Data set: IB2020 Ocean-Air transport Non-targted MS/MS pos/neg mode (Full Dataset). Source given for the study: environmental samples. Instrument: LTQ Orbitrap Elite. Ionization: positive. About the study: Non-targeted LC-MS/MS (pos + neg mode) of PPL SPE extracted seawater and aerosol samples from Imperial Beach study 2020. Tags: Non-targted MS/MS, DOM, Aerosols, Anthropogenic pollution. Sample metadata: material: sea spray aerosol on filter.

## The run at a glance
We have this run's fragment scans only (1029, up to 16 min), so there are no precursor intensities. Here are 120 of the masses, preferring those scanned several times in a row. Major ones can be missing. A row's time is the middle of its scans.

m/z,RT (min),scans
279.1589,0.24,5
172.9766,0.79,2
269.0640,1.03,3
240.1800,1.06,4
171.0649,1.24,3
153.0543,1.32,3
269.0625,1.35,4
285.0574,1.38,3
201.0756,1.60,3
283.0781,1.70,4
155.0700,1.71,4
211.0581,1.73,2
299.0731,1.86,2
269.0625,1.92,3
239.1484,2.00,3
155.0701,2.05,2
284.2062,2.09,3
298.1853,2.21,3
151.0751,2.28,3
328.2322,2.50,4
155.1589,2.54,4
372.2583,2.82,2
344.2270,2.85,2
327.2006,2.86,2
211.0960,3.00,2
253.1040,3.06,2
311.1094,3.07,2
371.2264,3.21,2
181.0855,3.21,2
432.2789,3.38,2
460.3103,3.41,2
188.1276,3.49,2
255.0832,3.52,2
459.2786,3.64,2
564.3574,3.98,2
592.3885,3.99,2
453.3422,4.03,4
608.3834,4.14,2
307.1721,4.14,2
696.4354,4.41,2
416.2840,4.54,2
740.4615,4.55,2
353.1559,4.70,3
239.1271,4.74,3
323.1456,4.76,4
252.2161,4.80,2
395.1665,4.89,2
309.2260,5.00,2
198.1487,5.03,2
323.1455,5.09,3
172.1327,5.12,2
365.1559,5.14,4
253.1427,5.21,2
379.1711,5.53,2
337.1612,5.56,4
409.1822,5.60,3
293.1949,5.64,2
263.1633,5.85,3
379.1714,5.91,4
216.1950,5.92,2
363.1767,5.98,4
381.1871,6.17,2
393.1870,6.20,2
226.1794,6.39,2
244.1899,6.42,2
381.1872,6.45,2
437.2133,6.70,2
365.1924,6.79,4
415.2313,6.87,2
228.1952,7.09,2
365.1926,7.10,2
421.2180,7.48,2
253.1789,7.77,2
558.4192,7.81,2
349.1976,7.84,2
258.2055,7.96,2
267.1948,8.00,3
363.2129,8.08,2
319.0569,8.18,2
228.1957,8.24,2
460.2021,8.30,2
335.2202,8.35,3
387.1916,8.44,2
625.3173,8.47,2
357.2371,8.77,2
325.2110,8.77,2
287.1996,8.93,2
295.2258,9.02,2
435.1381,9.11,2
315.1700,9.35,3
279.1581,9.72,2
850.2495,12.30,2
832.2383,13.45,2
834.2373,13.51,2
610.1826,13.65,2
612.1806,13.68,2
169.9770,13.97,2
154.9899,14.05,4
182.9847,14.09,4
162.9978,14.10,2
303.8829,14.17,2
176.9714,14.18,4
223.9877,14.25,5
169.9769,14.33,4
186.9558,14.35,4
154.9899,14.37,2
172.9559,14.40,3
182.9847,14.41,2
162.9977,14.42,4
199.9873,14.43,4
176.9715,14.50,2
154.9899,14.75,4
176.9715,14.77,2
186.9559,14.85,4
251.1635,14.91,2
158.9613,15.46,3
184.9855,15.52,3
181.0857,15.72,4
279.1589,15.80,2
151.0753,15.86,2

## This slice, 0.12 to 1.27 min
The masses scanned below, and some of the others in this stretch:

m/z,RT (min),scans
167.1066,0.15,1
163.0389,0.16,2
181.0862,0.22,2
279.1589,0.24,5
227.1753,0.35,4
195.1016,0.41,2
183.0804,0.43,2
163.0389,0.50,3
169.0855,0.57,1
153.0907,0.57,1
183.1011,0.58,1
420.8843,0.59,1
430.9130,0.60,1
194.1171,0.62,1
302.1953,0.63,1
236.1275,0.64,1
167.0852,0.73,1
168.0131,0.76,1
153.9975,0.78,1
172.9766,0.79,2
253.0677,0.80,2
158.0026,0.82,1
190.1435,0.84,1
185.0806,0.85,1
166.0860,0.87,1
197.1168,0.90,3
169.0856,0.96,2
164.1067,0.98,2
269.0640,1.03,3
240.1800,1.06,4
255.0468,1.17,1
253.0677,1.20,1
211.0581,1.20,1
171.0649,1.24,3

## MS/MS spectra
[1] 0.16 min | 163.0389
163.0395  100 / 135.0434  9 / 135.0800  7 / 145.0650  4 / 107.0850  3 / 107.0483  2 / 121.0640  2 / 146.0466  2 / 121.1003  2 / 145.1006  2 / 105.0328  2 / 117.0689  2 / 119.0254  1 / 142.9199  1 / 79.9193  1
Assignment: Best ion formula, uncertain: C9H7O3+. May be an in-source fragment.

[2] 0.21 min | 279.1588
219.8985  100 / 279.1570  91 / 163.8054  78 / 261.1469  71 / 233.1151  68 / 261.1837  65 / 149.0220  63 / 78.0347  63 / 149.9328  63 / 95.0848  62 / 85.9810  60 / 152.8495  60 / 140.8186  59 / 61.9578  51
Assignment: Best ion formula, uncertain: C16H23O4+. This scan alone may not settle the call.

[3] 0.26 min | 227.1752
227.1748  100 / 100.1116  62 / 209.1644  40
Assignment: Tentatively 1,8-diazacyclotetradecane-2,7-dione, O=C1CCCCC(=O)NCCCCCCN1 (C12H22N2O2, [M+H]+).
Candidates for C12H22N2O2 [M+H]+, with the chance of each: 1,8-diazacyclotetradecane-2,7-dione, O=C1CCCCC(=O)NCCCCCCN1, p=64%; not listed, p=36%
Fragment ions: m/z 100.1116 C6H14N+; m/z 209.1644 C12H21N2O+ loss of H2O; m/z 227.1748 C12H23N2O2+ precursor

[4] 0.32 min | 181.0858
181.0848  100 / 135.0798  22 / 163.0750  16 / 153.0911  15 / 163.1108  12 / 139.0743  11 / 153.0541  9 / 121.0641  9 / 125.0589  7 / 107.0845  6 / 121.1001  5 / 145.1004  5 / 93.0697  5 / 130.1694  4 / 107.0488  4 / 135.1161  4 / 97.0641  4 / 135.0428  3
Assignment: Likely formula C10H12O3 ([M+H]+, ion C10H13O3+).
Fragment ions: m/z 93.0697 C7H9+ loss of C3H4O3; m/z 97.0641 C6H9O+ loss of C4H4O2; m/z 107.0488 C7H7O+ loss of C3H6O2; m/z 107.0845 C8H11+ loss of C2H2O3; m/z 121.0641 C8H9O+ loss of C2H4O2; m/z 125.0589 C7H9O2+ loss of C3H4O; m/z 135.0428 C8H7O2+ loss of C2H6O; m/z 135.0798 C9H11O+ loss of CH2O2; m/z 139.0743 C8H11O2+ loss of C2H2O; m/z 153.0541 C8H9O3+ loss of C2H4; m/z 153.0911 C9H13O2+ loss of CO; m/z 163.0750 C10H11O2+ loss of H2O; m/z 181.0848 C10H13O3+ precursor

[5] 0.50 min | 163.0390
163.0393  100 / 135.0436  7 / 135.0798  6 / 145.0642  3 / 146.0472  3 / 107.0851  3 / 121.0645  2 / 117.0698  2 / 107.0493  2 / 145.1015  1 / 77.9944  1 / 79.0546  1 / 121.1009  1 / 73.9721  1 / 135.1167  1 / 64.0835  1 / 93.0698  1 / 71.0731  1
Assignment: Best ion formula, uncertain: C9H7O3+. May be an in-source fragment.

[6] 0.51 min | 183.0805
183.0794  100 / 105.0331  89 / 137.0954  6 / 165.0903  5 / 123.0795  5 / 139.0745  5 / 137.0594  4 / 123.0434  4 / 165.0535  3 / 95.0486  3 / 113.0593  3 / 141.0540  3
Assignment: [M+H]+ of C13H10O, probably Benzophenone, O=C(c1ccccc1)c1ccccc1. Class: Benzene and substituted derivatives.
Candidates for C13H10O [M+H]+, with the chance of each: Benzophenone, O=C(c1ccccc1)c1ccccc1, p=84%; not listed, p=16%
Fragment ions: m/z 105.0331 C7H5O+ benzoyl; m/z 183.0794 C13H11O+ precursor

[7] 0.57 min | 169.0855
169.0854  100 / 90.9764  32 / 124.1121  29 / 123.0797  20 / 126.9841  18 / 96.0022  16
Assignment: Best ion formula, uncertain: C9H13O3+.

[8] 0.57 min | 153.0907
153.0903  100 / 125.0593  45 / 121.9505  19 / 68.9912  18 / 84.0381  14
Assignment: Likely formula C9H12O2 ([M+H]+, ion C9H13O2+).

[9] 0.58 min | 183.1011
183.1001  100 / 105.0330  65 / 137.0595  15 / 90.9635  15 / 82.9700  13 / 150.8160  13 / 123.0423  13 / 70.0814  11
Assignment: Likely formula C10H14O3 ([M+H]+, ion C10H15O3+).
Candidates for C10H14O3 [M+H]+, with the chance of each: 2-Ethoxy-4-(methoxymethyl)phenol, CCOc1cc(COC)ccc1O, p=27%; 5-hydroxymethyl-2-isopropoxyphenol, CC(C)Oc1ccc(CO)cc1O, p=8%; CCOC(O)=C1C=CC=C1COC, p=8%; not listed, p=57%
Fragment ions: m/z 105.0330 C7H5O+; m/z 137.0595 C8H9O2+ loss of C2H6O; m/z 183.1001 C10H15O3+ precursor

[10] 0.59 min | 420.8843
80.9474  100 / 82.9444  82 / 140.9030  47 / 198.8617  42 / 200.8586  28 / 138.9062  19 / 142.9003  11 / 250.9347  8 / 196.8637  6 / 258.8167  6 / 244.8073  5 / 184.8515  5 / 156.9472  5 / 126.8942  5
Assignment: Reads as inorganic or metal-containing ion.

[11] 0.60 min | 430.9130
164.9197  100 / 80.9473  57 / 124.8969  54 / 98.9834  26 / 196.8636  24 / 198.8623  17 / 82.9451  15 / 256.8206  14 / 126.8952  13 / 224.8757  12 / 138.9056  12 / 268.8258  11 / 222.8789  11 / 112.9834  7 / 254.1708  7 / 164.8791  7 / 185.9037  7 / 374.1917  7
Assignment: Reads as salt cluster ion.

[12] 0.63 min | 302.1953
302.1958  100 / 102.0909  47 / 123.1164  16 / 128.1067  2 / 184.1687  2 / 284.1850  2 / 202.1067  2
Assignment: Tentatively CC1(C)CC(OC(=O)CCC(=O)O)CC(C)(C)N1CCO (C15H27NO5, [M+H]+).
Candidates for C15H27NO5 [M+H]+, with the chance of each: CC1(C)CC(OC(=O)CCC(=O)O)CC(C)(C)N1CCO, p=64%; CC1(C)CC(O)CC(C)(C)N1CCOC(=O)CCC(=O)O, p=5%; CCON1C(C)(C)CC(OC(=O)CCC(=O)O)CC1(C)C, p=4%; CC(O)N1C(C)(C)CC(OC(=O)CCC(=O)O)CC1(C)C, p=3%; not listed, p=24%
Fragment ions: m/z 102.0909 C5H12NO+; m/z 123.1164 C9H15+; m/z 302.1958 C15H28NO5+ precursor

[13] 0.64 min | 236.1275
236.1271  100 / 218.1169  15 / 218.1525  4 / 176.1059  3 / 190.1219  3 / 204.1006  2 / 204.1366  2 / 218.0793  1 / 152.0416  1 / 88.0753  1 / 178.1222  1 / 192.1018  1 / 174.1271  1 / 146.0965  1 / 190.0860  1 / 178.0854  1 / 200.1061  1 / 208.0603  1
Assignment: Composition C13H18NO3+; not identified further.
Fragment ions: m/z 88.0753 C4H10NO+; m/z 146.0965 C10H12N+ loss of C3H6O3; m/z 174.1271 C12H16N+ loss of CH2O3; m/z 176.1059 C11H14NO+ loss of C2H4O2; m/z 178.0854 C10H12NO2+ loss of C3H6O; m/z 178.1222 C11H16NO+ loss of C2H2O2; m/z 190.0860 C11H12NO2+ loss of C2H6O; m/z 190.1219 C12H16NO+ loss of CH2O2; m/z 192.1018 C11H14NO2+ loss of C2H4O; m/z 200.1061 C13H14NO+ loss of 2 H2O; m/z 204.1006 C12H14NO2+ loss of CH4O; m/z 218.1169 C13H16NO2+ loss of H2O; m/z 236.1271 C13H18NO3+ precursor

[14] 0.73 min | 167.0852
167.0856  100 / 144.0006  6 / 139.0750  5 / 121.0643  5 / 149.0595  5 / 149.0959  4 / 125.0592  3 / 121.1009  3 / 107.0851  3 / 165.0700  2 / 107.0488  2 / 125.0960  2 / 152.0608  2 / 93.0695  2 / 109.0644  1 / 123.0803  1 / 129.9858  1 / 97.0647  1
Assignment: Best ion formula, uncertain: C13H11+. May be an in-source fragment.

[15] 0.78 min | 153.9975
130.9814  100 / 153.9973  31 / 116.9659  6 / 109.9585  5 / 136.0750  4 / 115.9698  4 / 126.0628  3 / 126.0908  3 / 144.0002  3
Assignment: Reads as inorganic or metal-containing ion.

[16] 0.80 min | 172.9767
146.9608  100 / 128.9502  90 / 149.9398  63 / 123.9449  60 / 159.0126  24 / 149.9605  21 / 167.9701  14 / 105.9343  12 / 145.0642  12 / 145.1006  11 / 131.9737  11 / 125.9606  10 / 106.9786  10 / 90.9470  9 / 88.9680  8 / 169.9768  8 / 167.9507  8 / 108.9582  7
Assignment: Reads as inorganic or metal-containing ion.

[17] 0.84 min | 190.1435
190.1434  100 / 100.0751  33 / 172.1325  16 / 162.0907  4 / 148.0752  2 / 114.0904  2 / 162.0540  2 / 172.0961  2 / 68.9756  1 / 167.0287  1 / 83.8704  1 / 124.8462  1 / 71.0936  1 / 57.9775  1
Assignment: Composition C9H20NO3+; not identified further.
Fragment ions: m/z 100.0751 C5H10NO+ loss of C4H10O2; m/z 114.0904 C6H12NO+ loss of C3H8O2; m/z 172.1325 C9H18NO2+ loss of H2O; m/z 190.1434 C9H20NO3+ precursor

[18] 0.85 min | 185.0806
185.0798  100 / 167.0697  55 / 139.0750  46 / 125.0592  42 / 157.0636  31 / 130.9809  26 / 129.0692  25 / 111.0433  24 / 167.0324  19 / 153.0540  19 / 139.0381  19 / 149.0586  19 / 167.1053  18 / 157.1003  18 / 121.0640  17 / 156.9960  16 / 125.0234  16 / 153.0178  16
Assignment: Likely formula C9H12O4 ([M+H]+, ion C9H13O4+).

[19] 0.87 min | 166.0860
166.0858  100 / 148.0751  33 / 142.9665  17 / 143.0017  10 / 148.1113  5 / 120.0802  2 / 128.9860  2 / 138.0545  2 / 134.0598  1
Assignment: Likely formula C9H11NO2 ([M+H]+, ion C9H12NO2+).
Fragment ions: m/z 120.0802 C8H10N+ loss of CH2O2; m/z 138.0545 C7H8NO2+ loss of C2H4; m/z 148.0751 C9H10NO+ loss of H2O; m/z 166.0858 C9H12NO2+ precursor

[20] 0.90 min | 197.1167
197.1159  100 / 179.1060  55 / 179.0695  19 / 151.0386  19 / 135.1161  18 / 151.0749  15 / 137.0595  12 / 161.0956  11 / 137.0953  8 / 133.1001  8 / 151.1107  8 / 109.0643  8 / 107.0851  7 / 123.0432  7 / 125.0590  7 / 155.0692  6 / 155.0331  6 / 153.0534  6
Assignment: [M+H]+ of C11H16O3; probably Loliolide, CC1(C)CC(O)CC2(C)OC(=O)C=C12 or a near isomer. Class: Benzofurans.
Candidates for C11H16O3 [M+H]+, with the chance of each: Loliolide, CC1(C)CC(O)CC2(C)OC(=O)C=C12, p=42%; not listed, p=58%
Fragment ions: m/z 107.0851 C8H11+ loss of C3H6O3; m/z 109.0643 C7H9O+ loss of C4H8O2; m/z 123.0432 C7H7O2+ loss of C4H10O; m/z 125.0590 C7H9O2+ loss of C4H8O; m/z 133.1001 C10H13+ loss of CH2O2 + H2O; m/z 135.1161 C10H15+ loss of CH2O3; m/z 137.0595 C8H9O2+ loss of C3H8O; m/z 137.0953 C9H13O+ loss of C2H4O2; m/z 151.0749 C9H11O2+ loss of C2H6O; m/z 151.1107 C10H15O+ loss of CH2O2; m/z 153.0534 C8H9O3+ loss of C3H8; m/z 155.0692 C8H11O3+ loss of C3H6; m/z 161.0956 C11H13O+ loss of 2 H2O; m/z 179.1060 C11H15O2+ loss of H2O; m/z 197.1159 C11H17O3+ precursor

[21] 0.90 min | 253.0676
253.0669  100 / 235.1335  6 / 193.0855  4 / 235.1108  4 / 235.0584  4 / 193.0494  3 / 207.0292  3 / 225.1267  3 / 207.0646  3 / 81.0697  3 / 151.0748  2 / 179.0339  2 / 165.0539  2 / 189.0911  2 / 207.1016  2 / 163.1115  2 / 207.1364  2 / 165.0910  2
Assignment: Best ion formula, uncertain: C10H14NaO6+. This scan alone may not settle the call.

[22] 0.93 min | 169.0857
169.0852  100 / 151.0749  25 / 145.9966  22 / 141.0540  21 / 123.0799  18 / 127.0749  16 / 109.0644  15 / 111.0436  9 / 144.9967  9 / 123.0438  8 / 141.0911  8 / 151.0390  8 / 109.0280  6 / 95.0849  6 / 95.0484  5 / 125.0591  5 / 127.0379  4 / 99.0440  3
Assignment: Likely formula C9H12O3 ([M+H]+, ion C9H13O3+).
Fragment ions: m/z 95.0484 C6H7O+ loss of C3H6O2; m/z 95.0849 C7H11+ loss of C2H2O3; m/z 99.0440 C5H7O2+ loss of C4H6O; m/z 109.0280 C6H5O2+ loss of C3H8O; m/z 109.0644 C7H9O+ loss of C2H4O2; m/z 111.0436 C6H7O2+ loss of C3H6O; m/z 123.0438 C7H7O2+ loss of C2H6O; m/z 123.0799 C8H11O+ loss of CH2O2; m/z 125.0591 C7H9O2+ loss of C2H4O; m/z 127.0379 C6H7O3+ loss of C3H6; m/z 127.0749 C7H11O2+ loss of C2H2O; m/z 141.0540 C7H9O3+ loss of C2H4; m/z 141.0911 C8H13O2+ loss of CO; m/z 151.0749 C9H11O2+ loss of H2O; m/z 169.0852 C9H13O3+ precursor

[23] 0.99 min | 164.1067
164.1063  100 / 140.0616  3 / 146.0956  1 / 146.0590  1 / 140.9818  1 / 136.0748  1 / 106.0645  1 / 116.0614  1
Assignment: Likely formula C10H13NO ([M+H]+, ion C10H14NO+).

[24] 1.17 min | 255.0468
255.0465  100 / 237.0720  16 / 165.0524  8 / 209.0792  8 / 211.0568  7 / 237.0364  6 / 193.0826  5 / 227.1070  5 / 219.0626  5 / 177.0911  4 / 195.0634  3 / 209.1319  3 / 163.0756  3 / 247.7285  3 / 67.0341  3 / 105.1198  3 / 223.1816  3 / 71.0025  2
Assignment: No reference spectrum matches. No confident formula. Neutral losses: H2O to 237.0364, CO2 to 211.0568.

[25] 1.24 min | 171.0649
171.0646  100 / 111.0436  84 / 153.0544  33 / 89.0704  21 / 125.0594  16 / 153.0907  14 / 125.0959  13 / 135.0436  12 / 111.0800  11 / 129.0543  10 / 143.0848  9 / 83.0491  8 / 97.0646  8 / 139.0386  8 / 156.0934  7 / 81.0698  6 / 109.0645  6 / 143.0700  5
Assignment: Likely formula C8H10O4 ([M+H]+, ion C8H11O4+).
Fragment ions: m/z 81.0698 C6H9+ loss of C2H2O4; m/z 83.0491 C5H7O+ loss of C3H4O3; m/z 97.0646 C6H9O+ loss of C2H2O3; m/z 109.0645 C7H9O+ loss of CH2O3; m/z 111.0436 C6H7O2+ loss of C2H4O2; m/z 125.0594 C7H9O2+ loss of CH2O2; m/z 129.0543 C6H9O3+ loss of C2H2O; m/z 135.0436 C8H7O2+ loss of 2 H2O; m/z 139.0386 C7H7O3+ loss of CH4O; m/z 143.0700 C7H11O3+ loss of CO; m/z 153.0544 C8H9O3+ loss of H2O; m/z 171.0646 C8H11O4+ precursor

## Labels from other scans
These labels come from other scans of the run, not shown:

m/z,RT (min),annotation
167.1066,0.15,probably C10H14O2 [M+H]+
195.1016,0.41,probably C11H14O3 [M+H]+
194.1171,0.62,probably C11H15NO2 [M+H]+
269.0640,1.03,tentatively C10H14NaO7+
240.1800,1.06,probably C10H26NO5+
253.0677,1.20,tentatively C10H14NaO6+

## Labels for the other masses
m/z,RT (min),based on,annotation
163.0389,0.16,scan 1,tentatively C9H7O3+
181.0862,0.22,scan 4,probably C10H12O3 [M+H]+
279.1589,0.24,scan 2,tentatively C16H23O4+
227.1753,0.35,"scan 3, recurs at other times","tentatively 1,8-diazacyclotetradecane-2,7-dione, C12H22N2O2 [M+H]+, usually a lab contaminant (perhaps background, or a peak's tail)"
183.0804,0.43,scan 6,"likely Benzophenone, C13H10O [M+H]+, usually a lab contaminant"
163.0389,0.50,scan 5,tentatively C9H7O3+
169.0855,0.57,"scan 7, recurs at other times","tentatively C9H13O3+ (perhaps background, or a peak's tail)"
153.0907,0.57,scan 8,probably C9H12O2 [M+H]+
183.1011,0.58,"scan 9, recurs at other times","probably C10H14O3 [M+H]+ (perhaps background, or a peak's tail)"
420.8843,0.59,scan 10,probably an inorganic or metal-containing ion
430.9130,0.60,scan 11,probably a salt cluster ion
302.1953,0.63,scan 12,"tentatively CC1(C)CC(OC(=O)CCC(=O)O)CC(C)(C)N1CCO, C15H27NO5 [M+H]+, usually a lab contaminant"
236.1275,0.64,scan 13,C13H18NO3+
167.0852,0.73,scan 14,tentatively C13H11+
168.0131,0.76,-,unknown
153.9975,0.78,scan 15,probably an inorganic or metal-containing ion
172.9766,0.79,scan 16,probably an inorganic or metal-containing ion
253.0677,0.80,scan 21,tentatively C10H14NaO6+
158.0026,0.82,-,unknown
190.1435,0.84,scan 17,C9H20NO3+
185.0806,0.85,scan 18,probably C9H12O4 [M+H]+
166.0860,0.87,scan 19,probably C9H11NO2 [M+H]+
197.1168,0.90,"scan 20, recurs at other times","likely Loliolide or an isomer, C11H16O3 [M+H]+ (perhaps background, or a peak's tail)"
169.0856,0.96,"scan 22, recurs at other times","probably C9H12O3 [M+H]+ (perhaps background, or a peak's tail)"
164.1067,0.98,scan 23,probably C10H13NO [M+H]+
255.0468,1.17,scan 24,unknown
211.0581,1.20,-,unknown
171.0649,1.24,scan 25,probably C8H10O4 [M+H]+